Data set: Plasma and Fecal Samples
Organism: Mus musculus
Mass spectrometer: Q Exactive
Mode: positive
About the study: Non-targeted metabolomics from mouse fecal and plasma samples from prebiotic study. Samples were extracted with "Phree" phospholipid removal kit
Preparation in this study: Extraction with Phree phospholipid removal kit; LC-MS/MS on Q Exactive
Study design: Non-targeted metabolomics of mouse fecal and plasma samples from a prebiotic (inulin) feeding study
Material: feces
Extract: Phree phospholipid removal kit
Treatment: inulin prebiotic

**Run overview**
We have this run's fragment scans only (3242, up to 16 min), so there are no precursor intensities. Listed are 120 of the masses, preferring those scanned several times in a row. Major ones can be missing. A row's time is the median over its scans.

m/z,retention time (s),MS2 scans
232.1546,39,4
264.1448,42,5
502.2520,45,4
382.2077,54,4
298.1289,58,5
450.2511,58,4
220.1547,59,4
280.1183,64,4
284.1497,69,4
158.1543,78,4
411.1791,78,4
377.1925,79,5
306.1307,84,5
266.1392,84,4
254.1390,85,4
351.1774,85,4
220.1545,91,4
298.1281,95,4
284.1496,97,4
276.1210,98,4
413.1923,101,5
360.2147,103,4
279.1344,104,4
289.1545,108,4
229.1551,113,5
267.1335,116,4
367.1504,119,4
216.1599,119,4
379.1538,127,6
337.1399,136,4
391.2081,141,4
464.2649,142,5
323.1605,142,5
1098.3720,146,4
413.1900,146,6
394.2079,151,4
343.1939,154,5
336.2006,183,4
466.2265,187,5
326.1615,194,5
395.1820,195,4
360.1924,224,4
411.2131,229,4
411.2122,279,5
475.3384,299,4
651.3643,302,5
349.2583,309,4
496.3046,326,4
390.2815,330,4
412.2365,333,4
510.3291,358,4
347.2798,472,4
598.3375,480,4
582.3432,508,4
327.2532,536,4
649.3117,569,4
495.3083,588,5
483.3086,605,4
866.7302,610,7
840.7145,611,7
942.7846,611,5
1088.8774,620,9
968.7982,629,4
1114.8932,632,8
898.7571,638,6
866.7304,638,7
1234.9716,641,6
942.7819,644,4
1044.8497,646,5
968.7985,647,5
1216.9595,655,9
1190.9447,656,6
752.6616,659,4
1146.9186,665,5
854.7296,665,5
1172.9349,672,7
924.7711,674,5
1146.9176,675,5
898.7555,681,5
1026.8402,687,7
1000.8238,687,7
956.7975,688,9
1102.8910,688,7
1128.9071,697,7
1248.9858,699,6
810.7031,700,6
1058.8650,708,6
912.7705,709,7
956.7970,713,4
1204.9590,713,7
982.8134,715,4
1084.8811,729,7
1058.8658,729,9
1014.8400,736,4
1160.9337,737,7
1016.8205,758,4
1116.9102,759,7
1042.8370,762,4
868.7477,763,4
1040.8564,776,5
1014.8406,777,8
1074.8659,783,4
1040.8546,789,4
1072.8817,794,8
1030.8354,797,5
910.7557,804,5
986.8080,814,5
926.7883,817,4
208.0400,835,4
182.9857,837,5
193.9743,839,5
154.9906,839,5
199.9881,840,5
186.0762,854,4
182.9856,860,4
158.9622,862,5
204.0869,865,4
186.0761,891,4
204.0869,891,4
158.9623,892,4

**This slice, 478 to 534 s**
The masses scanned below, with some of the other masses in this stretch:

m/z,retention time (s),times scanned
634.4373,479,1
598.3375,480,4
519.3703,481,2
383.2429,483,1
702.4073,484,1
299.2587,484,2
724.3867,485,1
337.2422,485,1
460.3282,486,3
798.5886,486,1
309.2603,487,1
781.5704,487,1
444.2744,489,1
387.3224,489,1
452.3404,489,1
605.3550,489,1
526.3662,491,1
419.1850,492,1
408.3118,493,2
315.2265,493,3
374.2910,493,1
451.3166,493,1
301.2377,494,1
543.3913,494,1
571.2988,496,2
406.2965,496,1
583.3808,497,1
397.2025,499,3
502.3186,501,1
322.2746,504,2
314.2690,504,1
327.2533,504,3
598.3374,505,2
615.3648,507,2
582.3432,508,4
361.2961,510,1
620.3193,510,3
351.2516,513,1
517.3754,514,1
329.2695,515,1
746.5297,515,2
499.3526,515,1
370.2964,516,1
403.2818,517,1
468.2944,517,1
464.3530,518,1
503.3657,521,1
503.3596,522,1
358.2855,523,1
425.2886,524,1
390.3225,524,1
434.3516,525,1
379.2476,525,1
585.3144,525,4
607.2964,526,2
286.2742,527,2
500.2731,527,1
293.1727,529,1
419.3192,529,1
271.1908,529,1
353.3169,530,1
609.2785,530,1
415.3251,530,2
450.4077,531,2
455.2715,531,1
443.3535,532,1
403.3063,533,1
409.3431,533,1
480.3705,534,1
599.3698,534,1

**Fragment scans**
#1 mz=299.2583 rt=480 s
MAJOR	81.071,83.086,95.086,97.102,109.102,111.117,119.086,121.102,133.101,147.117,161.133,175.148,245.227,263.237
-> Likely formula C18H34O3 ([M+H]+, ion C18H35O3+).
Structure candidates for C18H34O3 [M+H]+, most likely first: 0.15 FA 18:1+1O, CCCCCCCCC1OC1CCCCCCCC(=O)O; 0.05 10-Oxooctadecanoic acid, CCCCCCCCC(=O)CCCCCCCCC(=O)O; 0.04 12-Oxooctadecanoic acid, CCCCCCC(=O)CCCCCCCCCCC(=O)O; 0.76 something else
Peak formulas, by exact mass: m/z 81.071 C6H9+; m/z 83.086 C6H11+; m/z 95.086 C7H11+; m/z 97.102 C7H13+; m/z 109.102 C8H13+; m/z 111.117 C8H15+; m/z 119.086 C9H11+; m/z 121.102 C9H13+; m/z 133.101 C10H13+; m/z 147.117 C11H15+; m/z 161.133 C12H17+; m/z 245.227 C18H29+ loss of 3 H2O; m/z 263.237 C18H31O+ loss of 2 H2O

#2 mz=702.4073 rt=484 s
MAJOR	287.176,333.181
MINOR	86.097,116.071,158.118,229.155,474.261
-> Likely formula C36H55N5O9 ([M+H]+, ion C36H56N5O9+). This scan alone may not settle the call.
Peak formulas, by exact mass: m/z 86.097 C5H12N+; m/z 116.071 C5H10NO2+; m/z 158.118 C8H16NO2+; m/z 229.155 C11H21N2O3+; m/z 287.176 C17H23N2O2+; m/z 333.181 C18H25N2O4+; m/z 474.261 C25H36N3O6+

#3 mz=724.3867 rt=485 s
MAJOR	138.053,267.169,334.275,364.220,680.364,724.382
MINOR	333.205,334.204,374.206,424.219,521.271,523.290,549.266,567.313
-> Appears at about the same time as scan 2, and the two masses fit one molecule, C36H55N5O9, as [M+H]+ there and [M+Na]+ here. Without that clue: No formula scored well. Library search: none.

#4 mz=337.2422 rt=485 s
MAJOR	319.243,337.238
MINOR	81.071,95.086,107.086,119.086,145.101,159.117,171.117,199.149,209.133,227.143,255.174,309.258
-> Small ions: 159.117 C12H15+, 145.101 C11H13+, 119.086 C9H11+, 107.086 C8H11+, 95.086 C7H11+, 81.071 C6H9+. No formula scored well. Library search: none.

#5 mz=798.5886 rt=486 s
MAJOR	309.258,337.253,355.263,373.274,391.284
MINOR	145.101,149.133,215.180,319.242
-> [2M+NH4]+ of C24H38O4; probably 12-Ketolithocholic acid, CC(CCC(=O)O)C1CCC2C3CCC4CC(O)CCC4(C)C3CC(=O)C12C or a near isomer. Class: Steroids and steroid derivatives. This ion alone may not settle the call.
Peak formulas, by exact mass: m/z 145.101 C11H13+; m/z 149.133 C11H17+; m/z 215.180 C16H23+; m/z 309.258 C23H33+; m/z 319.242 C24H31+; m/z 337.253 C24H33O+; m/z 355.263 C24H35O2+; m/z 373.274 C24H37O3+; m/z 391.284 C24H39O4+

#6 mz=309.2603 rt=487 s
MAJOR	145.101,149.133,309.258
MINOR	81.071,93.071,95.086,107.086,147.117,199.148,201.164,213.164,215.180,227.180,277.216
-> Small ions: 149.133 C11H17+, 107.086 C8H11+, 95.086 C7H11+, 93.071 C7H9+, 81.071 C6H9+. No formula scored well. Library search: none.

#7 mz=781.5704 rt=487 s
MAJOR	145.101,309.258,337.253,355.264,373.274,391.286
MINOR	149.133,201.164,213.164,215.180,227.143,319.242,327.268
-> Small ions: 149.133 C11H17+, 145.101 C11H13+. No formula scored well. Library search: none.

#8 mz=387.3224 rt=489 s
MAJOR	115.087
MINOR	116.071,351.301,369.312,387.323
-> Tentatively 3-hydroxyhexadecanoyl ornithine, CCCCCCCCCCCCCC(O)CC(=O)NC(CCCN)C(=O)O or a related isomer (C21H42N2O4, [M+H]+).
Peak formulas, by exact mass: m/z 115.087 C5H11N2O+; m/z 116.071 C5H10NO2+; m/z 351.301 C21H39N2O2+ loss of 2 H2O; m/z 369.312 C21H41N2O3+ loss of H2O; m/z 387.323 precursor

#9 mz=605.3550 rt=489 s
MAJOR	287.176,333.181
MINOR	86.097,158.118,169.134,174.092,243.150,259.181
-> Ion formula probably C31H49N4O8+.
Peak formulas, by exact mass: m/z 86.097 C5H12N+; m/z 158.118 C8H16NO2+; m/z 169.134 C9H17N2O+; m/z 174.092 C11H12NO+; m/z 243.150 C15H19N2O+; m/z 259.181 C16H23N2O+; m/z 287.176 C17H23N2O2+; m/z 333.181 C18H25N2O4+

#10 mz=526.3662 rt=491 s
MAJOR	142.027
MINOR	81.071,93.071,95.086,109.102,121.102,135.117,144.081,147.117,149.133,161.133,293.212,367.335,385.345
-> Small ions: 161.133 C12H17+, 149.133 C11H17+, 147.117 C11H15+, 144.081 C10H10N+, 135.117 C10H15+, 121.102 C9H13+, 109.102 C8H13+, 95.086 C7H11+, 93.071 C7H9+, 81.071 C6H9+. Formula candidates: C29H53NO5P+, score 0.32. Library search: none.

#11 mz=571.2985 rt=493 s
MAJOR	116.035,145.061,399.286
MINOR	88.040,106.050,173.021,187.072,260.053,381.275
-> Ion formula probably C24H48N2O11P+.
Peak formulas, by exact mass: m/z 88.040 C3H6NO2+; m/z 106.050 C3H8NO3+; m/z 116.035 C4H6NO3+; m/z 145.061 C5H9N2O3+; m/z 173.021 C3H10O6P+; m/z 187.072 C7H11N2O4+; m/z 260.053 C6H15NO8P+; m/z 381.275 C21H37N2O4+; m/z 399.286 C21H39N2O5+

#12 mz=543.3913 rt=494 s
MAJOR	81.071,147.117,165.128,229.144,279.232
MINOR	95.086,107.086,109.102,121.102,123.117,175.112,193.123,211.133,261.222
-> Likely formula C30H54O8 ([M+H]+, ion C30H55O8+).
Peak formulas, by exact mass: m/z 81.071 C6H9+; m/z 95.086 C7H11+; m/z 107.086 C8H11+; m/z 109.102 C8H13+; m/z 121.102 C9H13+; m/z 123.117 C9H15+; m/z 147.117 C11H15+; m/z 165.128 C11H17O+; m/z 175.112 C12H15O+; m/z 193.123 C12H17O2+; m/z 211.133 C12H19O3+; m/z 229.144 C12H21O4+; m/z 261.222 C18H29O+; m/z 279.232 C18H31O2+

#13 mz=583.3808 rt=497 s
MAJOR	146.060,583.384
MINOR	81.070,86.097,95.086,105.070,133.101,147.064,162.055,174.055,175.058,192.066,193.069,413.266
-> Small ions: 133.101 C10H13+, 105.070 C8H9+, 95.086 C7H11+, 86.097 C5H12N+, 81.070 C6H9+. No formula scored well. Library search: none.

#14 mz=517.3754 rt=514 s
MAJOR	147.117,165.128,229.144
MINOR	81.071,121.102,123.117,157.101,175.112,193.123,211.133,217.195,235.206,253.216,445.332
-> Likely formula C28H52O8 ([M+H]+, ion C28H53O8+).
Peak formulas, by exact mass: m/z 81.071 C6H9+; m/z 121.102 C9H13+; m/z 123.117 C9H15+; m/z 147.117 C11H15+; m/z 157.101 C12H13+; m/z 165.128 C11H17O+; m/z 175.112 C12H15O+; m/z 193.123 C12H17O2+; m/z 211.133 C12H19O3+; m/z 217.195 C16H25+; m/z 229.144 C12H21O4+; m/z 235.206 C16H27O+; m/z 253.216 C16H29O2+; m/z 445.332 C28H45O4+

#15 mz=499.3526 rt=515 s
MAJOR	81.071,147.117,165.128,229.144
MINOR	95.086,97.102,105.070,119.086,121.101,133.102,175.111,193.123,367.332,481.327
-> Small ions: 165.128 C11H17O+, 147.117 C11H15+, 133.102 C10H13+, 121.101 C9H13+, 119.086 C9H11+, 105.070 C8H9+, 97.102 C7H13+, 95.086 C7H11+, 81.071 C6H9+. Formula candidates: C30H47N2O4+, score 0.37. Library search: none.

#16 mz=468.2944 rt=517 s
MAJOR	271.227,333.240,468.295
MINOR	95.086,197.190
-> Small ions: 95.086 C7H11+. Formula candidates: C23H43NNaO7+, score 0.12. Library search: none.

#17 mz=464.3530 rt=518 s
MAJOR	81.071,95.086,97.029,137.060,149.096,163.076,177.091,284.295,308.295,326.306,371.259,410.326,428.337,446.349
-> Small ions: 149.096 C10H13O+, 97.029 C5H5O2+, 95.086 C7H11+, 81.071 C6H9+. No formula scored well. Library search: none.

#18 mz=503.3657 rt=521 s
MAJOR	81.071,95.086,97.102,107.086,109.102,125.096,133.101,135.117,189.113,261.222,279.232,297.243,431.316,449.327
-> Small ions: 135.117 C10H15+, 133.101 C10H13+, 125.096 C8H13O+, 109.102 C8H13+, 107.086 C8H11+, 97.102 C7H13+, 95.086 C7H11+, 81.071 C6H9+. No formula scored well. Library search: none.

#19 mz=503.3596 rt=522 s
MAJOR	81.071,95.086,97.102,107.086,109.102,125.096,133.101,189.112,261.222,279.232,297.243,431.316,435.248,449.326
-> Small ions: 133.101 C10H13+, 125.096 C8H13O+, 109.102 C8H13+, 107.086 C8H11+, 97.102 C7H13+, 95.086 C7H11+, 81.071 C6H9+. No formula scored well. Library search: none.

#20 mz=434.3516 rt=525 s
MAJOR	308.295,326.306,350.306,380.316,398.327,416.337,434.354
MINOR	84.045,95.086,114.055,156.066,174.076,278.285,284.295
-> Small ions: 156.066 C7H10NO3+, 114.055 C5H8NO2+, 95.086 C7H11+, 84.045 C4H6NO+. No formula scored well. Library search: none.

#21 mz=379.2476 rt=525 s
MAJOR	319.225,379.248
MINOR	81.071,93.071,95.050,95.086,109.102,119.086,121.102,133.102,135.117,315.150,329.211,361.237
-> Losses from the precursor: H2O to 361.237. Small ions: 135.117 C10H15+, 133.102 C10H13+, 121.102 C9H13+, 119.086 C9H11+, 109.102 C8H13+, 95.086 C7H11+, 95.050 C6H7O+, 93.071 C7H9+, 81.071 C6H9+. No formula scored well. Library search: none.

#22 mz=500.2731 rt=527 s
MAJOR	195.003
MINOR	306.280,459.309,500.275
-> Likely formula C23H44NO7P ([M+Na]+, ion C23H44NNaO7P+). Class: Glycerophospholipids.
Structure candidates for C23H44NO7P [M+Na]+, most likely first: 0.24 GP-NAE 18:2, CCCCCC=CCC=CCCCCCCCC(=O)NCCOP(=O)(O)OCC(O)CO; 0.76 something else
Peak formulas, by exact mass: m/z 195.003 C3H9NaO6P+; m/z 306.280 C20H36NO+; m/z 500.275 precursor

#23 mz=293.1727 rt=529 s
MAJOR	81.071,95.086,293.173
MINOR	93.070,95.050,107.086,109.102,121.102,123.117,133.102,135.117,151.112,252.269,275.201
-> Likely formula C15H26O4 ([M+Na]+, ion C15H26NaO4+).
Peak formulas, by exact mass: m/z 81.071 C6H9+; m/z 93.070 C7H9+; m/z 95.050 C6H7O+; m/z 95.086 C7H11+; m/z 107.086 C8H11+; m/z 109.102 C8H13+; m/z 121.102 C9H13+; m/z 123.117 C9H15+; m/z 133.102 C10H13+; m/z 135.117 C10H15+; m/z 151.112 C10H15O+; m/z 293.173 precursor

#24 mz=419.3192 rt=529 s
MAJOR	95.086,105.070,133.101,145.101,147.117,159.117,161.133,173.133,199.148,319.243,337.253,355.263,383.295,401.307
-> Small ions: 173.133 C13H17+, 161.133 C12H17+, 159.117 C12H15+, 147.117 C11H15+, 145.101 C11H13+, 133.101 C10H13+, 105.070 C8H9+, 95.086 C7H11+. No formula scored well. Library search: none.

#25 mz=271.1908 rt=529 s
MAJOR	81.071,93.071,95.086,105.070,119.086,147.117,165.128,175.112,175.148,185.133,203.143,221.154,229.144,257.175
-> Comes out with scan 23, and the two masses fit one molecule, C15H26O4, as [M+Na]+ there and [M+H]+ here. A weak lead: FA 14:2;O2 methyl ester, C15H26O4, [M+H]+.
Peak formulas, by exact mass: m/z 81.071 C6H9+; m/z 93.071 C7H9+; m/z 95.086 C7H11+; m/z 105.070 C8H9+; m/z 119.086 C9H11+; m/z 147.117 C11H15+; m/z 165.128 C11H17O+; m/z 175.112 C12H15O+; m/z 175.148 C13H19+; m/z 185.133 C14H17+; m/z 203.143 C14H19O+; m/z 221.154 C14H21O2+; m/z 229.144 C12H21O4+ loss of C3H6; m/z 257.175 C14H25O4+ loss of CH2

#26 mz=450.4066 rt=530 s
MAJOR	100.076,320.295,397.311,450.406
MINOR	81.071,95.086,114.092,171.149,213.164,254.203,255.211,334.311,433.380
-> Likely formula C27H51N3O2 ([M+H]+, ion C27H52N3O2+).
Structure candidates for C27H51N3O2 [M+H]+, most likely first: 0.08 CCCCCC=CCC=CCCCCCCCC(=O)NCCCCNCCCNC(C)=O (in silico); 0.92 something else
Peak formulas, by exact mass: m/z 81.071 C6H9+; m/z 95.086 C7H11+; m/z 100.076 C5H10NO+; m/z 114.092 C6H12NO+; m/z 171.149 C9H19N2O+; m/z 213.164 C16H21+; m/z 320.295 C21H38NO+; m/z 334.311 C22H40NO+; m/z 433.380 C27H49N2O2+ loss of NH3; m/z 450.406 precursor

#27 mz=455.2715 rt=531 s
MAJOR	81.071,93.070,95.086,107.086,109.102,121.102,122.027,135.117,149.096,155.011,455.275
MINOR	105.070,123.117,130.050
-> Small ions: 149.096 C10H13O+, 135.117 C10H15+, 130.050 C5H8NO3+, 123.117 C9H15+, 121.102 C9H13+, 109.102 C8H13+, 107.086 C8H11+, 105.070 C8H9+, 95.086 C7H11+, 93.070 C7H9+, 81.071 C6H9+. No formula scored well. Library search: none.

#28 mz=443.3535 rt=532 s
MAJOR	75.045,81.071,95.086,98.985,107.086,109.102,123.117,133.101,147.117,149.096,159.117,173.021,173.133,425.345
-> The ion is C29H47O3+. This scan alone may not settle the call.
Peak formulas, by exact mass: m/z 75.045 C3H7O2+; m/z 81.071 C6H9+; m/z 95.086 C7H11+; m/z 107.086 C8H11+; m/z 109.102 C8H13+; m/z 123.117 C9H15+; m/z 133.101 C10H13+; m/z 147.117 C11H15+; m/z 149.096 C10H13O+; m/z 159.117 C12H15+; m/z 173.133 C13H17+

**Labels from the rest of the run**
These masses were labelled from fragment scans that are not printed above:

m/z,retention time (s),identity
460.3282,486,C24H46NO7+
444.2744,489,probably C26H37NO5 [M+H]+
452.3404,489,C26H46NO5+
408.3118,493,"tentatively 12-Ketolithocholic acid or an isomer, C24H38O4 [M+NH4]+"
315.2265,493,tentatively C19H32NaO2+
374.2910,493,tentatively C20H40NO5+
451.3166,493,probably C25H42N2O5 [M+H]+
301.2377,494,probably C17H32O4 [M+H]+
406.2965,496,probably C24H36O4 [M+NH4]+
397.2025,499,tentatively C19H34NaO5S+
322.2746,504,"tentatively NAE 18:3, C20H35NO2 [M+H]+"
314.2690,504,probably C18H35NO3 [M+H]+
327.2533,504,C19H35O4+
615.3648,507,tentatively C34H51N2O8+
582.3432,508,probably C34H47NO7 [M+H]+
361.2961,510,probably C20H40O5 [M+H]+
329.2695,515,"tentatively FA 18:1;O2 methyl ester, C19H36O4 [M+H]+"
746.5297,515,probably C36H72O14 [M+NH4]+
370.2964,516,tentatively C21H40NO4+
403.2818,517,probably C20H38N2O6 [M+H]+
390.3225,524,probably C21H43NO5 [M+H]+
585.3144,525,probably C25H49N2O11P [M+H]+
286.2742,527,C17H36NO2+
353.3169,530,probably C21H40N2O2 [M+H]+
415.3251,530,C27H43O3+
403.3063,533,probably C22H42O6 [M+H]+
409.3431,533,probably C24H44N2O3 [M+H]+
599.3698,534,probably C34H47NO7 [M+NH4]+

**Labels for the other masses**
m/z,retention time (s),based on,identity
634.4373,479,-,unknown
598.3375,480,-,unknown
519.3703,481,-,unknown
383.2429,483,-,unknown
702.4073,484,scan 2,probably C36H55N5O9 [M+H]+
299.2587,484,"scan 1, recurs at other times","probably C18H34O3 [M+H]+ (perhaps background, or a peak's tail)"
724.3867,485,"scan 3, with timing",probably [M+Na]+ of the molecule that gives 702.4073 (C36H55N5O9)
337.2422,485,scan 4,unknown
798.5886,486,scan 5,"likely 12-Ketolithocholic acid or an isomer, C24H38O4 [2M+NH4]+"
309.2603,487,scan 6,unknown
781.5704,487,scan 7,unknown
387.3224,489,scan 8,"tentatively 3-hydroxyhexadecanoyl ornithine or an isomer, C21H42N2O4 [M+H]+"
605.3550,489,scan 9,tentatively C31H49N4O8+
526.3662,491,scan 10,unknown
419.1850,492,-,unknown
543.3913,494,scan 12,probably C30H54O8 [M+H]+
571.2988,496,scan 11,tentatively C24H48N2O11P+
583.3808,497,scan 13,unknown
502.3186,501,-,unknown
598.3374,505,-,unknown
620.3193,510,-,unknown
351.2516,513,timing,probably [M+Na]+ of the molecule that gives 329.2695 (tentatively FA 18:1;O2 methyl ester)
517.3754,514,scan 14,probably C28H52O8 [M+H]+
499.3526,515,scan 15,unknown
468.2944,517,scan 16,unknown
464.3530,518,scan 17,unknown
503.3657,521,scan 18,unknown
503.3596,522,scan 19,unknown
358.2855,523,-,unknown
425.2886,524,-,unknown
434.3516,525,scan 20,unknown
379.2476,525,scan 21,unknown
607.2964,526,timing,probably [M+Na]+ of the molecule that gives 585.3144 (C25H49N2O11P)
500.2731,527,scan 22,probably C23H44NO7P [M+Na]+
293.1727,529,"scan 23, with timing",probably [M+Na]+ of the molecule that gives 271.1908 (tentatively FA 14:2;O2 methyl ester)
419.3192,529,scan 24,unknown
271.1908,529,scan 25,"tentatively FA 14:2;O2 methyl ester, C15H26O4 [M+H]+"
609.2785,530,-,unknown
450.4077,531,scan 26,probably C27H51N3O2 [M+H]+
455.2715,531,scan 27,unknown
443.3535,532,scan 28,probably C29H47O3+
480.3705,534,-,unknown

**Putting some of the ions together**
- At 484 s, 2 masses probably come from one molecule, C36H55N5O9: 702.4073 [M+H]+ and 724.3867 [M+Na]+.
- At 515 s, 2 masses probably come from one molecule, tentatively FA 18:1;O2 methyl ester (C19H36O4): 329.2695 [M+H]+ and 351.2516 [M+Na]+.
- At 525 s, 2 masses probably come from one molecule, C25H49N2O11P: 585.3144 [M+H]+ and 607.2964 [M+Na]+.
- At 529 s, 2 masses probably come from one molecule, tentatively FA 14:2;O2 methyl ester (C15H26O4): 271.1908 [M+H]+ and 293.1727 [M+Na]+.